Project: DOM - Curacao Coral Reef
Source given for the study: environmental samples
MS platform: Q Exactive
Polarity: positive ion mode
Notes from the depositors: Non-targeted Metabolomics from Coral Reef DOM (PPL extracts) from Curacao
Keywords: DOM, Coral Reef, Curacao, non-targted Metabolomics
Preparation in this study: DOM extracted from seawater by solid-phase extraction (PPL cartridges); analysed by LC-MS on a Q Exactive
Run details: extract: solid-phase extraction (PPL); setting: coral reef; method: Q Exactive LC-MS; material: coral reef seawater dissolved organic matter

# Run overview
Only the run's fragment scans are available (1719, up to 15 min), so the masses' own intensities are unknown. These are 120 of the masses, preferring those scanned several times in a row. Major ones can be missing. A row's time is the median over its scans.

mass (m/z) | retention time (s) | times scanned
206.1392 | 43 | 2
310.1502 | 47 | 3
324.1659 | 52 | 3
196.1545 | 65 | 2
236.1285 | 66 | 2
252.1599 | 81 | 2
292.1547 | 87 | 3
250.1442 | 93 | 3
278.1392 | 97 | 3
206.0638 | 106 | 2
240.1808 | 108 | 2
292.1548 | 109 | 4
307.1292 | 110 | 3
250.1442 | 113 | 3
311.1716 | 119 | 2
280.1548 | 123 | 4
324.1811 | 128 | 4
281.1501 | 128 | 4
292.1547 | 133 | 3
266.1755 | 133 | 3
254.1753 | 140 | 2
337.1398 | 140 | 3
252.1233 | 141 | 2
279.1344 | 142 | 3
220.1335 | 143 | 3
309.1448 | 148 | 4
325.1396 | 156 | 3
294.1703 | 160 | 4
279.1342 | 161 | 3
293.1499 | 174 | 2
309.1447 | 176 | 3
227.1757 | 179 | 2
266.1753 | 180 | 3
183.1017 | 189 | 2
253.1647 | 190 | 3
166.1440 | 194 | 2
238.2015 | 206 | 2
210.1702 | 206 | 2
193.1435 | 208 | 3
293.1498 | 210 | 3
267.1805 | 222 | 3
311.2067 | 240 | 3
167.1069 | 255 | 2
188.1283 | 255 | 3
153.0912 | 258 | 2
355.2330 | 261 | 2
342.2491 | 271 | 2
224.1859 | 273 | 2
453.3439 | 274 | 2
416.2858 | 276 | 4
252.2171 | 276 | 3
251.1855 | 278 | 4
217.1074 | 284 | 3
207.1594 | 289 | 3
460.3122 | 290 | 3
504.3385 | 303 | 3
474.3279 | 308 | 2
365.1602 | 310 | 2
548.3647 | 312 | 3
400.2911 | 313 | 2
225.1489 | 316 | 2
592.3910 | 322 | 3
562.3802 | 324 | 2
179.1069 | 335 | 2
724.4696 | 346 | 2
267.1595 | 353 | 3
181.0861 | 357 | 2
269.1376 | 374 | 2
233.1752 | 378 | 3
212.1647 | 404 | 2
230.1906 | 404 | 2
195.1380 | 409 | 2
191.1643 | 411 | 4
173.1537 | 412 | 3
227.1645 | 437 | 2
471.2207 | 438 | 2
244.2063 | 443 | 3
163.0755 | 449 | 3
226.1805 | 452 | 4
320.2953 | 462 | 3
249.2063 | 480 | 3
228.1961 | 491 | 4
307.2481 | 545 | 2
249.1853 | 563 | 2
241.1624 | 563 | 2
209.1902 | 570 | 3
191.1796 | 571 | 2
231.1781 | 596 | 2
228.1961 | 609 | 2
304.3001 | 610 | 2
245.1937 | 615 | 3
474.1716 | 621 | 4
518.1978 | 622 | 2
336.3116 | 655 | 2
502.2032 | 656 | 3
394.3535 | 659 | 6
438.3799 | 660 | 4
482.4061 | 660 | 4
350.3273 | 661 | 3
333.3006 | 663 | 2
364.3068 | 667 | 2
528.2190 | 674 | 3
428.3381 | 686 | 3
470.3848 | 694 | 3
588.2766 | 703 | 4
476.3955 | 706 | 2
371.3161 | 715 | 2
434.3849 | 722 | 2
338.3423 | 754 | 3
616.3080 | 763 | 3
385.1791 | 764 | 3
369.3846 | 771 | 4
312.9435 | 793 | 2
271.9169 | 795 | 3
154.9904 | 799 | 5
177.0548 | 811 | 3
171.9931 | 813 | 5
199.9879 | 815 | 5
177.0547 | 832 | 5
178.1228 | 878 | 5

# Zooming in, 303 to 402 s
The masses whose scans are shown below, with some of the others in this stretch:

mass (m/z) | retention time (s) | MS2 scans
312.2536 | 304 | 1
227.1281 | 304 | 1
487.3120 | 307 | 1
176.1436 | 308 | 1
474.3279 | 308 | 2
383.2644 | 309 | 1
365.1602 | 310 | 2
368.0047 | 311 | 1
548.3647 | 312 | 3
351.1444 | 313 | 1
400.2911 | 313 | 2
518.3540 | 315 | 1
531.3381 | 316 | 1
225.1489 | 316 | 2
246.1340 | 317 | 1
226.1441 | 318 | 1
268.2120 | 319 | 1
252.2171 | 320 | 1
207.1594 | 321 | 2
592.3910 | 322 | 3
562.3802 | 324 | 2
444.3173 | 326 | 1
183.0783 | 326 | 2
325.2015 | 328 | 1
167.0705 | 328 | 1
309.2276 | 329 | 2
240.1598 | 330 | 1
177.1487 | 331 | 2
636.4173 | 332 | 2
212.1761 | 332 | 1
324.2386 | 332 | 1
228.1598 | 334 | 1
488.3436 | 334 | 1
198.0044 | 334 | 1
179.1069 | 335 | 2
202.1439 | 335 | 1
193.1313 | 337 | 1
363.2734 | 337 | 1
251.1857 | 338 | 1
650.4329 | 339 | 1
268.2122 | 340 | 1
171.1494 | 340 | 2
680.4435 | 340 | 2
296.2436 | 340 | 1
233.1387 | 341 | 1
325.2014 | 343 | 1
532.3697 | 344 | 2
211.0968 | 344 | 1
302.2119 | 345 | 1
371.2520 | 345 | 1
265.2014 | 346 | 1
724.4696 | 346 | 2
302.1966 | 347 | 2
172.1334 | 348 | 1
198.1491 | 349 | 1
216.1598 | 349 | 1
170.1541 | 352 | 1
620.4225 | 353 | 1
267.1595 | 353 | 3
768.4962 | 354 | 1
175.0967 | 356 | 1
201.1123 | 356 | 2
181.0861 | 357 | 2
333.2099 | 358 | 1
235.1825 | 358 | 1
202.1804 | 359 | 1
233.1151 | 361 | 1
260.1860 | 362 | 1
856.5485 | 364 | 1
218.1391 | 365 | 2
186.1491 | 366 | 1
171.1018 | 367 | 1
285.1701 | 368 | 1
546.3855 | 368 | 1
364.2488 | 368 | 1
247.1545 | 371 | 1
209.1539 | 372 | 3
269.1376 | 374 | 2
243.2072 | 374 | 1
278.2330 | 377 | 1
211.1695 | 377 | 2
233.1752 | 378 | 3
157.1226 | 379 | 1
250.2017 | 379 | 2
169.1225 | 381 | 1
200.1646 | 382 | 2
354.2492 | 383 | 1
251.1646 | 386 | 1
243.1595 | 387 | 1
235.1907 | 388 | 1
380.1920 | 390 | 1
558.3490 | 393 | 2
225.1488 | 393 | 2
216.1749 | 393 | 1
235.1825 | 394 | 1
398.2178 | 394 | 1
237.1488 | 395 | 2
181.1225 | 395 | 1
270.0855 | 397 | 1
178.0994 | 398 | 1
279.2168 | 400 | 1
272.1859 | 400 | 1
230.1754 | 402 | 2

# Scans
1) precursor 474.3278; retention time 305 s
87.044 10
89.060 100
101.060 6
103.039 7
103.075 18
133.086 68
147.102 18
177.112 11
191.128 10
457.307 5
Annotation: Ion C21H48NO10+, likely [M+NH4]+ of C21H44O10; structure open.
Peak formulas, by exact mass: 87.044 C4H7O2+; 89.060 C4H9O2+; 101.060 C5H9O2+; 103.039 C4H7O3+; 103.075 C5H11O2+; 133.086 C6H13O3+; 147.102 C7H15O3+; 177.112 C8H17O4+; 191.128 C9H19O4+
Ranked candidates for C21H44O10 [M+NH4]+: CCOCCOCCOCCOCCOCCOCCOCCOCCOCCOC: 0.12; not listed: 0.88

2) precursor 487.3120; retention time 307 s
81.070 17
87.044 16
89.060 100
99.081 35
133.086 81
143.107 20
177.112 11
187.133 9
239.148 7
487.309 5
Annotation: Composition C22H47O11+; not identified further. Class: Organooxygen compounds.
Peak formulas, by exact mass: 81.070 C6H9+; 87.044 C4H7O2+; 89.060 C4H9O2+; 99.081 C6H11O+; 133.086 C6H13O3+; 143.107 C8H15O2+; 177.112 C8H17O4+; 187.133 C10H19O3+; 487.309 precursor

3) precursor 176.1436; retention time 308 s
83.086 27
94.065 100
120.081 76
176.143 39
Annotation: Composition C12H18N+; not identified further.
Peak formulas, by exact mass: 83.086 C6H11+ (C6H7N lost); 94.065 C6H8N+ (C6H10 lost); 120.081 C8H10N+ (C4H8 lost); 176.143 precursor

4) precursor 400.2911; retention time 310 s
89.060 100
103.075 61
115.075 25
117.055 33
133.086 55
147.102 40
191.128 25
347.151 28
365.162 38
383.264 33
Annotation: Ion C18H42NO8+, likely [M+NH4]+ of C18H38O8; structure open. Class: Organooxygen compounds.
Peak formulas, by exact mass: 89.060 C4H9O2+; 103.075 C5H11O2+; 115.075 C6H11O2+; 117.055 C5H9O3+; 133.086 C6H13O3+; 147.102 C7H15O3+; 191.128 C9H19O4+; 383.264 C18H39O8+ (NH3 lost)

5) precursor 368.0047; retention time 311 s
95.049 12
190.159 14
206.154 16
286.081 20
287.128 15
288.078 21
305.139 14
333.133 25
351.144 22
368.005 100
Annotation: Fragments with one fitting formula: 95.049 C6H7O+.

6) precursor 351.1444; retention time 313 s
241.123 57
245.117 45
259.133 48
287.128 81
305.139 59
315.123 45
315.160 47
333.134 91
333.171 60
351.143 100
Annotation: Composition C18H23O7+; not identified further.
Peak formulas, by exact mass: 241.123 C16H17O2+; 245.117 C15H17O3+; 259.133 C16H19O3+ (C2H4O4 lost); 287.128 C17H19O4+ (CH2O2 + H2O lost); 305.139 C17H21O5+ (CH2O2 lost); 315.123 C18H19O5+ (2 H2O lost); 333.134 C18H21O6+ (H2O lost); 351.143 precursor

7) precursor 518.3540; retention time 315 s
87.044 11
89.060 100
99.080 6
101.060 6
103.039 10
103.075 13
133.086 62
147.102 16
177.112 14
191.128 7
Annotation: Ion C23H52NO11+, likely [M+NH4]+ of C23H48O11; structure open.
Peak formulas, by exact mass: 87.044 C4H7O2+; 89.060 C4H9O2+; 99.080 C6H11O+; 101.060 C5H9O2+; 103.039 C4H7O3+; 103.075 C5H11O2+; 133.086 C6H13O3+; 147.102 C7H15O3+; 177.112 C8H17O4+; 191.128 C9H19O4+

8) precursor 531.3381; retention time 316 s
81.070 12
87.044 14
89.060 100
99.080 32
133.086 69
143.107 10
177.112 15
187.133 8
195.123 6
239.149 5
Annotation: Composition C24H51O12+; not identified further. Class: Organooxygen compounds.
Peak formulas, by exact mass: 81.070 C6H9+; 87.044 C4H7O2+; 89.060 C4H9O2+; 99.080 C6H11O+; 133.086 C6H13O3+; 143.107 C8H15O2+; 177.112 C8H17O4+; 187.133 C10H19O3+; 195.123 C8H19O5+; 239.149 C10H23O6+

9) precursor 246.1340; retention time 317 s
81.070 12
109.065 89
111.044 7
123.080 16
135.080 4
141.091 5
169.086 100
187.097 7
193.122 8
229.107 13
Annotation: Ion C11H20NO5+, likely [M+NH4]+ of C11H16O5; structure open.
Peak formulas, by exact mass: 81.070 C6H9+; 109.065 C7H9O+; 111.044 C6H7O2+; 123.080 C8H11O+; 135.080 C9H11O+; 141.091 C8H13O2+; 169.086 C9H13O3+ (C2H7NO2 lost); 187.097 C9H15O4+ (C2H5NO lost); 229.107 C11H17O5+ (NH3 lost)

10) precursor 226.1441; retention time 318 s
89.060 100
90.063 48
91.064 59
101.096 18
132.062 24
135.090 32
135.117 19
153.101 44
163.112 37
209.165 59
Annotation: Composition C12H20NO3+; not identified further.

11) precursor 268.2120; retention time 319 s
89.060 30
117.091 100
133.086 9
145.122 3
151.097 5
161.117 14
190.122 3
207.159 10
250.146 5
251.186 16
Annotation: Ion C12H30NO5+, likely [M+NH4]+ of C12H26O5; structure open.
Peak formulas, by exact mass: 89.060 C4H9O2+; 117.091 C6H13O2+; 133.086 C6H13O3+; 151.097 C6H15O4+; 207.159 C10H23O4+ (C2H7NO lost); 251.186 C12H27O5+ (NH3 lost)
Ranked candidates for C12H26O5 [M+NH4]+: 3,6,9,12,15-Pentaoxaheptadecane, CCOCCOCCOCCOCCOCC: 0.27; not listed: 0.73

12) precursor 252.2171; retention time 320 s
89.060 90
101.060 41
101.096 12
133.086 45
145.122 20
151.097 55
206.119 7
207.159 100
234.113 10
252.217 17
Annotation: Ion C12H30NO4+, likely [M+NH4]+ of C12H26O4; structure open.
Peak formulas, by exact mass: 89.060 C4H9O2+; 101.060 C5H9O2+; 101.096 C6H13O+; 133.086 C6H13O3+; 151.097 C6H15O4+; 207.159 C10H23O4+ (C2H7N lost); 252.217 precursor

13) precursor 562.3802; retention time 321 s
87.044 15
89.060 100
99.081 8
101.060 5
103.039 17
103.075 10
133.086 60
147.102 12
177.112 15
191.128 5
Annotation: Ion C25H56NO12+, likely [M+NH4]+ of C25H52O12; structure open. Class: Organooxygen compounds.
Peak formulas, by exact mass: 87.044 C4H7O2+; 89.060 C4H9O2+; 99.081 C6H11O+; 101.060 C5H9O2+; 103.039 C4H7O3+; 103.075 C5H11O2+; 133.086 C6H13O3+; 147.102 C7H15O3+; 177.112 C8H17O4+; 191.128 C9H19O4+
Ranked candidates for C25H52O12 [M+NH4]+: CC(C)OCCOCCOCCOCCOCCOCCOCCOCCOCCOCCOCCO: 0.06; CCOCCOCCOCCOCCOCCOCCOCCOCCOCCOCCOCCOC: 0.05; CC(COCCOCCOCCOCCOCCO)OCC(C)OCC(C)OCCOCCOCCO (in silico): 0.04; not listed: 0.85

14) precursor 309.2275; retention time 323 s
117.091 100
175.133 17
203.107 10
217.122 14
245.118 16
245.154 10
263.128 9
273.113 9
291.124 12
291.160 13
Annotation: Ion C15H33O6+, likely [M+H]+ of C15H32O6; structure open.
Peak formulas, by exact mass: 117.091 C6H13O2+; 175.133 C9H19O3+

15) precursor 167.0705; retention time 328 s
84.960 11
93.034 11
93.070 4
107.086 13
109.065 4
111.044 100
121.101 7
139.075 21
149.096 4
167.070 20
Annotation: [M+H]+ of C9H10O3; a weak lead is 3-Ethoxy-4-hydroxybenzaldehyde, CCOc1cc(C=O)ccc1O or something close to it.
Peak formulas, by exact mass: 93.034 C6H5O+ (C3H6O2 lost); 109.065 C7H9O+ (C2H2O2 lost); 111.044 C6H7O2+ (C3H4O lost); 139.075 C8H11O2+ (CO lost); 167.070 precursor
Ranked candidates for C9H10O3 [M+H]+: 3-Ethoxy-4-hydroxybenzaldehyde, CCOc1cc(C=O)ccc1O: 0.42; 3-phenyllactic acid, O=C(O)C(O)Cc1ccccc1: 0.09; not listed: 0.49

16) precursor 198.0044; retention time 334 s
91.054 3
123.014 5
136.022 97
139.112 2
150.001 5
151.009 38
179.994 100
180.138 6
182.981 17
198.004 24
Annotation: Ion C8H8NOS2+, likely [M+H]+ of C8H7NOS2; structure open. Class: Benzothiazoles.
Peak formulas, by exact mass: 136.022 C7H6NS+ (CH2OS lost); 150.001 C7H4NOS+ (CH4S lost); 151.009 C7H5NOS+•; 179.994 C8H6NS2+ (H2O lost); 182.981 C7H5NOS2+•; 198.004 precursor
Ranked candidates for C8H7NOS2 [M+H]+: 2-methylsulfinyl-1,3-benzothiazole, CS(=O)c1nc2ccccc2s1 (in silico): 0.21; not listed: 0.79

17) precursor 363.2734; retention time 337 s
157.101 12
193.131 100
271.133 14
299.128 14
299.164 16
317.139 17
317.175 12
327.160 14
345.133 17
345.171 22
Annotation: Tentative composition C18H36N4NaO2+. Another ion of the same compound would help confirm this.

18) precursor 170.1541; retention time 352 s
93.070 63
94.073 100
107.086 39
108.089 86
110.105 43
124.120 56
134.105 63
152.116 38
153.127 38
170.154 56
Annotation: Ion C10H20NO+, likely [M+H]+ of C10H19NO; structure open. Some main peaks are unassigned, so the spectrum may be mixed.

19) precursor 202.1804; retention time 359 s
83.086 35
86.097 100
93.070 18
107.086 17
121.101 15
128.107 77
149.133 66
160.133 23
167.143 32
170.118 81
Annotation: Ion C11H24NO2+, likely [M+H]+ of C11H23NO2; structure open.
Peak formulas, by exact mass: 83.086 C6H11+; 86.097 C5H12N+; 93.070 C7H9+; 107.086 C8H11+; 121.101 C9H13+; 128.107 C7H14NO+ (C4H10O lost); 149.133 C11H17+ (2 H2O + NH3 lost); 160.133 C8H18NO2+ (C3H6 lost); 167.143 C11H19O+ (H2O + NH3 lost)
Ranked candidates for C11H23NO2 [M+H]+: 3-hydroxyundecanamide, CCCCCCCCC(O)CC(N)=O: 0.10; 11-hydroxyundecanamide, NC(=O)CCCCCCCCCCO: 0.07; not listed: 0.83

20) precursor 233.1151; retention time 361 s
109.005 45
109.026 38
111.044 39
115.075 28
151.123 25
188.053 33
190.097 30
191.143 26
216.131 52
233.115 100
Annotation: Tentative composition C12H18NaO3+.
Peak formulas, by exact mass: 109.026 C4H6NaO2+; 111.044 C6H7O2+; 115.075 C6H11O2+; 233.115 precursor
Ranked candidates for C12H18O3 [M+Na]+: Jasmonic acid, CCC=CCC1C(=O)CCC1CC(=O)O: 0.25; not listed: 0.75

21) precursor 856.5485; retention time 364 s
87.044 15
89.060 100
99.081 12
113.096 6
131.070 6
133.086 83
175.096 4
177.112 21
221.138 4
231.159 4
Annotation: Tentative composition C38H82NO19+. Class: Organooxygen compounds.
Peak formulas, by exact mass: 87.044 C4H7O2+; 89.060 C4H9O2+; 99.081 C6H11O+; 113.096 C7H13O+; 131.070 C6H11O3+; 133.086 C6H13O3+; 175.096 C8H15O4+; 177.112 C8H17O4+
Ranked candidates for C38H78O19 [M+NH4]+: CCC(CO)(COCCOCCOCCOCCOCCOCCOCCOCCO)COCCOCCOCCOCCOCCOCCOCCOCCO (in silico): 0.08; OCCOCCOCCOCCOCCOCCOCCOCCOCCCCOCCOCCOCCOCCOCCOCCOCCOCCOCCO: 0.04; not listed: 0.88

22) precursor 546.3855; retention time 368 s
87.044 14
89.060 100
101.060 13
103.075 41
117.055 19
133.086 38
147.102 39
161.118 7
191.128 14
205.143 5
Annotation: Tentative composition C25H56NO11+.
Peak formulas, by exact mass: 87.044 C4H7O2+; 89.060 C4H9O2+; 101.060 C5H9O2+; 103.075 C5H11O2+; 117.055 C5H9O3+; 133.086 C6H13O3+; 147.102 C7H15O3+; 161.118 C8H17O3+; 191.128 C9H19O4+; 205.143 C10H21O4+
Ranked candidates for C25H52O11 [M+NH4]+: CCCCOCCOCCOCCOCCOCCOCCOCCOCCOCCOCCOC: 0.24; not listed: 0.76

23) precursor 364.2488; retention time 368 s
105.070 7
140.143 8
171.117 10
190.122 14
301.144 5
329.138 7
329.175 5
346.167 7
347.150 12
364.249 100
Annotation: Tentative composition C21H34NO4+.
Peak formulas, by exact mass: 105.070 C8H9+; 140.143 C9H18N+; 171.117 C13H15+; 190.122 C12H16NO+; 364.249 precursor

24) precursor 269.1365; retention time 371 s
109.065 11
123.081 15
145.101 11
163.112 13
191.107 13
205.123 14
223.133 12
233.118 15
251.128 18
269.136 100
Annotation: Ion C12H22NaO5+, likely [M+Na]+ of C12H22O5; structure open. Another ion of the same compound would help confirm this.
Peak formulas, by exact mass: 109.065 C7H9O+; 123.081 C8H11O+; 145.101 C11H13+; 163.112 C11H15O+; 191.107 C12H15O2+; 269.136 precursor

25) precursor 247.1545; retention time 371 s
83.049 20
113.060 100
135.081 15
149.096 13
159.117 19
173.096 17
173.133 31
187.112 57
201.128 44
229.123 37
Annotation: Tentative composition C12H23O5+. A better scan would help confirm this.

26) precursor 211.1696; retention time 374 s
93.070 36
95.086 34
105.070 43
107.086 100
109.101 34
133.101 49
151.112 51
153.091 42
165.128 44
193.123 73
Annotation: Ion C13H23O2+, likely [M+H]+ of C13H22O2; structure open.
Peak formulas, by exact mass: 93.070 C7H9+; 95.086 C7H11+; 105.070 C8H9+; 107.086 C8H11+; 109.101 C8H13+; 133.101 C10H13+; 151.112 C10H15O+ (C3H8O lost); 153.091 C9H13O2+ (C4H10 lost); 165.128 C11H17O+ (C2H6O lost)

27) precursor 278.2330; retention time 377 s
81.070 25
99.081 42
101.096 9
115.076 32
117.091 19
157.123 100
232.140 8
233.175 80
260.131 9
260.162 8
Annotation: Ion C14H32NO4+, likely [M+NH4]+ of C14H28O4; structure open. A better scan would help confirm this.
Peak formulas, by exact mass: 81.070 C6H9+; 99.081 C6H11O+; 101.096 C6H13O+; 115.076 C6H11O2+; 117.091 C6H13O2+; 233.175 C12H25O4+ (C2H7N lost)

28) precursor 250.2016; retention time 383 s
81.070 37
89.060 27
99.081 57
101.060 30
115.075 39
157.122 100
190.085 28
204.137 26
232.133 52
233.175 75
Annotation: Ion C12H28NO4+, likely [M+NH4]+ of C12H24O4; structure open.
Peak formulas, by exact mass: 81.070 C6H9+; 89.060 C4H9O2+; 99.081 C6H11O+; 101.060 C5H9O2+; 115.075 C6H11O2+; 157.122 C9H17O2+; 233.175 C12H25O4+ (NH3 lost)

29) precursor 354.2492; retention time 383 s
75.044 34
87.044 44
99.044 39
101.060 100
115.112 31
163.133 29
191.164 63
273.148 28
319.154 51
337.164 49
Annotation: Ion C16H36NO7+, likely [M+NH4]+ of C16H32O7; structure open.
Peak formulas, by exact mass: 75.044 C3H7O2+; 87.044 C4H7O2+; 99.044 C5H7O2+; 101.060 C5H9O2+; 115.112 C7H15O+; 163.133 C8H19O3+; 191.164 C10H23O3+

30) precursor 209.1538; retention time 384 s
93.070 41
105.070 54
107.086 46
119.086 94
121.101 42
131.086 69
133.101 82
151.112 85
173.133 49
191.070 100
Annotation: Composition C13H21O2+; not identified further.
Peak formulas, by exact mass: 93.070 C7H9+; 105.070 C8H9+; 107.086 C8H11+; 119.086 C9H11+ (C4H10O2 lost); 121.101 C9H13+ (C4H8O2 lost); 131.086 C10H11+; 133.101 C10H13+ (C3H8O2 lost); 151.112 C10H15O+ (C3H6O lost); 173.133 C13H17+ (2 H2O lost)

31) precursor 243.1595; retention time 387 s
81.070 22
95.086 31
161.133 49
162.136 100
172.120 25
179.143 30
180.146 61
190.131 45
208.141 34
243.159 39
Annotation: Composition C13H23O4+; not identified further.

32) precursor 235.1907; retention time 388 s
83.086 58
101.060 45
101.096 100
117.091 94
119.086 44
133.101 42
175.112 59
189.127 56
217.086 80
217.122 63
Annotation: Ion C12H27O4+, likely [M+H]+ of C12H26O4; structure open.

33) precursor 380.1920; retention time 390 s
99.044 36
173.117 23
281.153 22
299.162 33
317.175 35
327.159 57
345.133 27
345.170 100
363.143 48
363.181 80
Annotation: Fragments with one fitting formula: 173.117 C9H17O3+, 99.044 C5H7O2+.

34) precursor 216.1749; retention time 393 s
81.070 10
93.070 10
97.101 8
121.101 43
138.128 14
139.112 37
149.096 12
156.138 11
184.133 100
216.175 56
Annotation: Losses from the precursor: C6H6 to 138.128. Fragments with one fitting formula: 138.128 C9H16N+, 121.101 C9H13+, 97.101 C7H13+, 93.070 C7H9+, 81.070 C6H9+.

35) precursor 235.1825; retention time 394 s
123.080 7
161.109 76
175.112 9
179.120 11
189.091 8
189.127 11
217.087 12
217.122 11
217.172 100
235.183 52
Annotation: Ion C12H28O2P+, likely [M+H]+ of C12H27O2P; structure open.
Peak formulas, by exact mass: 179.120 C8H20O2P+ (C4H8 lost); 235.183 precursor

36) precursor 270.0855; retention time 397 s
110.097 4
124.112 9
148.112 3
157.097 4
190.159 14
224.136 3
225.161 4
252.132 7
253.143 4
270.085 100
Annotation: Tentative composition C13H21BrN+.
Peak formulas, by exact mass: 110.097 C7H12N+; 124.112 C8H14N+; 148.112 C10H14N+; 190.159 C13H20N+ (HBr lost); 270.085 precursor
Ranked candidates for C13H20BrN [M+H]+: CC=CC1=C(CCCBr)N=C(C)C1(C)C: 0.10; CCC(Br)=CC12CCCN1CC(C)=C2C: 0.03; not listed: 0.87

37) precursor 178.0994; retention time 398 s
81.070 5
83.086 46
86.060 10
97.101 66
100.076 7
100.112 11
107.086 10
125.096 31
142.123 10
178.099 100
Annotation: Tentatively 8-chlorooctanamide, NC(=O)CCCCCCCCl (C8H16ClNO, [M+H]+).
Peak formulas, by exact mass: 81.070 C6H9+; 83.086 C6H11+ (C2H6ClNO lost); 86.060 C4H8NO+ (C4H9Cl lost); 97.101 C7H13+ (CH4ClNO lost); 100.076 C5H10NO+ (C3H7Cl lost); 100.112 C6H14N+ (C2H3ClO lost); 142.123 C8H16NO+ (HCl lost); 178.099 precursor
Ranked candidates for C8H16ClNO [M+H]+: 8-chlorooctanamide, NC(=O)CCCCCCCCl: 0.64; not listed: 0.36

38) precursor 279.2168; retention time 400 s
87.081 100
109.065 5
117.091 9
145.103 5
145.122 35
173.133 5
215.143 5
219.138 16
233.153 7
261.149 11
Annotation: [M+H]+ of C14H30O5; a weak lead is CCOCC(C)OCC(C)OCC(C)OCC(C)O or something close to it.
Peak formulas, by exact mass: 87.081 C5H11O+; 109.065 C7H9O+; 117.091 C6H13O2+; 145.122 C8H17O2+
Ranked candidates for C14H30O5 [M+H]+: CCOCC(C)OCC(C)OCC(C)OCC(C)O: 0.37; 2-[2-[2-(2-ethoxypropoxy)propoxy]propoxy]propan-1-ol, CCOC(C)COC(C)COC(C)COC(C)CO: 0.11; not listed: 0.52

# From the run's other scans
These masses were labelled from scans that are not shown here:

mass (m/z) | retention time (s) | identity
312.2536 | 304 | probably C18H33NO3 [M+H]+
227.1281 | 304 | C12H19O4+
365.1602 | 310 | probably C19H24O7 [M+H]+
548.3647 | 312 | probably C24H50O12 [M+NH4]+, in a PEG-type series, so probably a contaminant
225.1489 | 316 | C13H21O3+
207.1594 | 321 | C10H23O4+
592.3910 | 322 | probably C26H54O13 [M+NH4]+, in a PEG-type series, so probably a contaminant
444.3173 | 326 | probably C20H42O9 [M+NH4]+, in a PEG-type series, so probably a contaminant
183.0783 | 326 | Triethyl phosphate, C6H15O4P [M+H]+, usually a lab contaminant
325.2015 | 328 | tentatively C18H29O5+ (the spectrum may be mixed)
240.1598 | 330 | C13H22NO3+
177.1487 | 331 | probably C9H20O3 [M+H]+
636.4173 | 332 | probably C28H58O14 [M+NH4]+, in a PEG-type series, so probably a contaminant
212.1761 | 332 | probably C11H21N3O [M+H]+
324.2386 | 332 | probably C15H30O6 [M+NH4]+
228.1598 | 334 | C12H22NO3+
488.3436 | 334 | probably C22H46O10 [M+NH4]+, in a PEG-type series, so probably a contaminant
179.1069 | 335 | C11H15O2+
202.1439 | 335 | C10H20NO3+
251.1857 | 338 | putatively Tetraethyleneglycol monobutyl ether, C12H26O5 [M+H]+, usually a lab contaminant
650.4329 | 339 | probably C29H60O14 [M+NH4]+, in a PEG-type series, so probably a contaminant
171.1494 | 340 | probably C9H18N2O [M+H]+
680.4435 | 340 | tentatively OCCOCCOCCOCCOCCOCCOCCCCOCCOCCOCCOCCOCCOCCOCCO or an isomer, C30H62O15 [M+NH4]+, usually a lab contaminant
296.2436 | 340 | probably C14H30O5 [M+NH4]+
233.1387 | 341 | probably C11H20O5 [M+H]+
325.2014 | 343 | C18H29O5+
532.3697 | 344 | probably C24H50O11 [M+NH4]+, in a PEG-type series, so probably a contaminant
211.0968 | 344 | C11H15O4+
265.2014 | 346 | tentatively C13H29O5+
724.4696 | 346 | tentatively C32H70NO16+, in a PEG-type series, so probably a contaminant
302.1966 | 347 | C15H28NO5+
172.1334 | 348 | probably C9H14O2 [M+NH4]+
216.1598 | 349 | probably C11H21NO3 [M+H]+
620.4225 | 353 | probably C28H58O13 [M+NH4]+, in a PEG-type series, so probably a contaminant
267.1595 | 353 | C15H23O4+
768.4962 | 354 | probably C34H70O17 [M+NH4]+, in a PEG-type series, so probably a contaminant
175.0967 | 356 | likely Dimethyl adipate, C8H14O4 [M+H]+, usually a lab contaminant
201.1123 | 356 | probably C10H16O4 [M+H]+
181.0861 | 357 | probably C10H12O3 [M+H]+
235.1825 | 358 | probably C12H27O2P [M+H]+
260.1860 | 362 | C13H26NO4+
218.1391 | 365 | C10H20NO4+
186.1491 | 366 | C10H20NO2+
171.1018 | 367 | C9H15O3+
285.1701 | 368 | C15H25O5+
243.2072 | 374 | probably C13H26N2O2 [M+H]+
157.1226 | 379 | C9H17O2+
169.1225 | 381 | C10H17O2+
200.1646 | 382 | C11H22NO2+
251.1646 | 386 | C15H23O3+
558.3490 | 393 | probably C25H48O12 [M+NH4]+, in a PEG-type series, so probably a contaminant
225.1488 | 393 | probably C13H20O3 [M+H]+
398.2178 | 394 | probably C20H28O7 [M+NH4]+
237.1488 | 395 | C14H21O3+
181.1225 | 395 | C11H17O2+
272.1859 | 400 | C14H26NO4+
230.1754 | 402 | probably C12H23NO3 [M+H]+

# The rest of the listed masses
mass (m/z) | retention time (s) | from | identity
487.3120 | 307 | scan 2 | C22H47O11+, in a PEG-type series, so probably a contaminant
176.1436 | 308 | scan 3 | C12H18N+
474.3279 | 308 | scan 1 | probably C21H44O10 [M+NH4]+, in a PEG-type series, so probably a contaminant
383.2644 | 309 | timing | probably [M+H]+ of the molecule that gives 400.2911 (C18H38O8), in a PEG-type series, so probably a contaminant
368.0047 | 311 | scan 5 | unlabelled
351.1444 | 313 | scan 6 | C18H23O7+
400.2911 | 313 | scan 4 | probably C18H38O8 [M+NH4]+, in a PEG-type series, so probably a contaminant
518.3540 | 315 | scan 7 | probably C23H48O11 [M+NH4]+, in a PEG-type series, so probably a contaminant
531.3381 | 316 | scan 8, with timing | probably [M+H]+ of the molecule that gives 548.3647 (C24H50O12), in a PEG-type series, so probably a contaminant
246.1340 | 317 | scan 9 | probably C11H16O5 [M+NH4]+
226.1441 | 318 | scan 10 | probably C12H20NO3+
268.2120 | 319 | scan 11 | probably C12H26O5 [M+NH4]+
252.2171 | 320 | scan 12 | probably C12H26O4 [M+NH4]+
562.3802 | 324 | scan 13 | probably C25H52O12 [M+NH4]+, in a PEG-type series, so probably a contaminant
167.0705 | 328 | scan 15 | tentatively 3-Ethoxy-4-hydroxybenzaldehyde or an isomer, C9H10O3 [M+H]+
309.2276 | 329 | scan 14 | probably C15H32O6 [M+H]+
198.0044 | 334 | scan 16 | probably C8H7NOS2 [M+H]+
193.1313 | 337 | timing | probably [M+Na]+ of the molecule that gives 171.1494 (C9H18N2O)
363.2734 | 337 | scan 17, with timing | probably [2M+Na]+ of the molecule that gives 171.1494 (C9H18N2O)
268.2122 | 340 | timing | probably [M+NH4]+ of the molecule that gives 251.1857 (putatively Tetraethyleneglycol monobutyl ether), usually a lab contaminant
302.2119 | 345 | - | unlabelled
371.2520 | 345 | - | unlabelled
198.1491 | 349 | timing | probably [M+H-H2O]+ of the molecule that gives 216.1598 (C11H21NO3)
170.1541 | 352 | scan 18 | probably C10H19NO [M+H]+ (the spectrum may be mixed)
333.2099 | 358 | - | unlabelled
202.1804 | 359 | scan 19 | probably C11H23NO2 [M+H]+
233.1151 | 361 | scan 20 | tentatively C12H18NaO3+
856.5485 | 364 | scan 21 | tentatively C38H82NO19+, in a PEG-type series, so probably a contaminant
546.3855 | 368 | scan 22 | tentatively C25H56NO11+
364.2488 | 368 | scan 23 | tentatively C21H34NO4+
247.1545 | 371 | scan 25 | tentatively C12H23O5+
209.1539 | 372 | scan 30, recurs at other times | C13H21O2+ (perhaps background, or a peak's tail)
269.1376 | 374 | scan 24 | probably C12H22O5 [M+Na]+
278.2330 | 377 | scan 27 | probably C14H28O4 [M+NH4]+
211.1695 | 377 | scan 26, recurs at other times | probably C13H22O2 [M+H]+ (perhaps background, or a peak's tail)
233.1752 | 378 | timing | probably [M+H]+ of the molecule that gives 250.2017 (C12H24O4)
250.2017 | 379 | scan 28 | probably C12H24O4 [M+NH4]+
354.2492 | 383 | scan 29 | probably C16H32O7 [M+NH4]+
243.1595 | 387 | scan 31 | probably C13H23O4+
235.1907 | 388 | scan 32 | probably C12H26O4 [M+H]+
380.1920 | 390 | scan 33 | unlabelled
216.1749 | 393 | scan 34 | unlabelled
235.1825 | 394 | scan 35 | probably C12H27O2P [M+H]+
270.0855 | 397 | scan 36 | tentatively C13H21BrN+
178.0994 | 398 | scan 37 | tentatively 8-chlorooctanamide, C8H16ClNO [M+H]+
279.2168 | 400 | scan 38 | tentatively CCOCC(C)OCC(C)OCC(C)OCC(C)O or an isomer, C14H30O5 [M+H]+, usually a lab contaminant

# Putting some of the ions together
- At 312 s, 2 masses probably come from one molecule, C24H50O12, in a PEG-type series, so probably a contaminant: 548.3647 [M+NH4]+ and 531.3381 [M+H]+.
- At 313 s, 2 masses probably come from one molecule, C18H38O8, in a PEG-type series, so probably a contaminant: 400.2911 [M+NH4]+ and 383.2644 [M+H]+.
- At 338 s, 2 masses probably come from one molecule, putatively Tetraethyleneglycol monobutyl ether (C12H26O5), usually a lab contaminant: 251.1857 [M+H]+ and 268.2122 [M+NH4]+.
- At 340 s, 3 masses probably come from one molecule, C9H18N2O: 171.1494 [M+H]+, 193.1313 [M+Na]+ and 363.2734 [2M+Na]+.
- At 349 s, 2 masses probably come from one molecule, C11H21NO3: 216.1598 [M+H]+ and 198.1491 [M+H-H2O]+.
- At 379 s, 2 masses probably come from one molecule, C12H24O4: 250.2017 [M+NH4]+ and 233.1752 [M+H]+.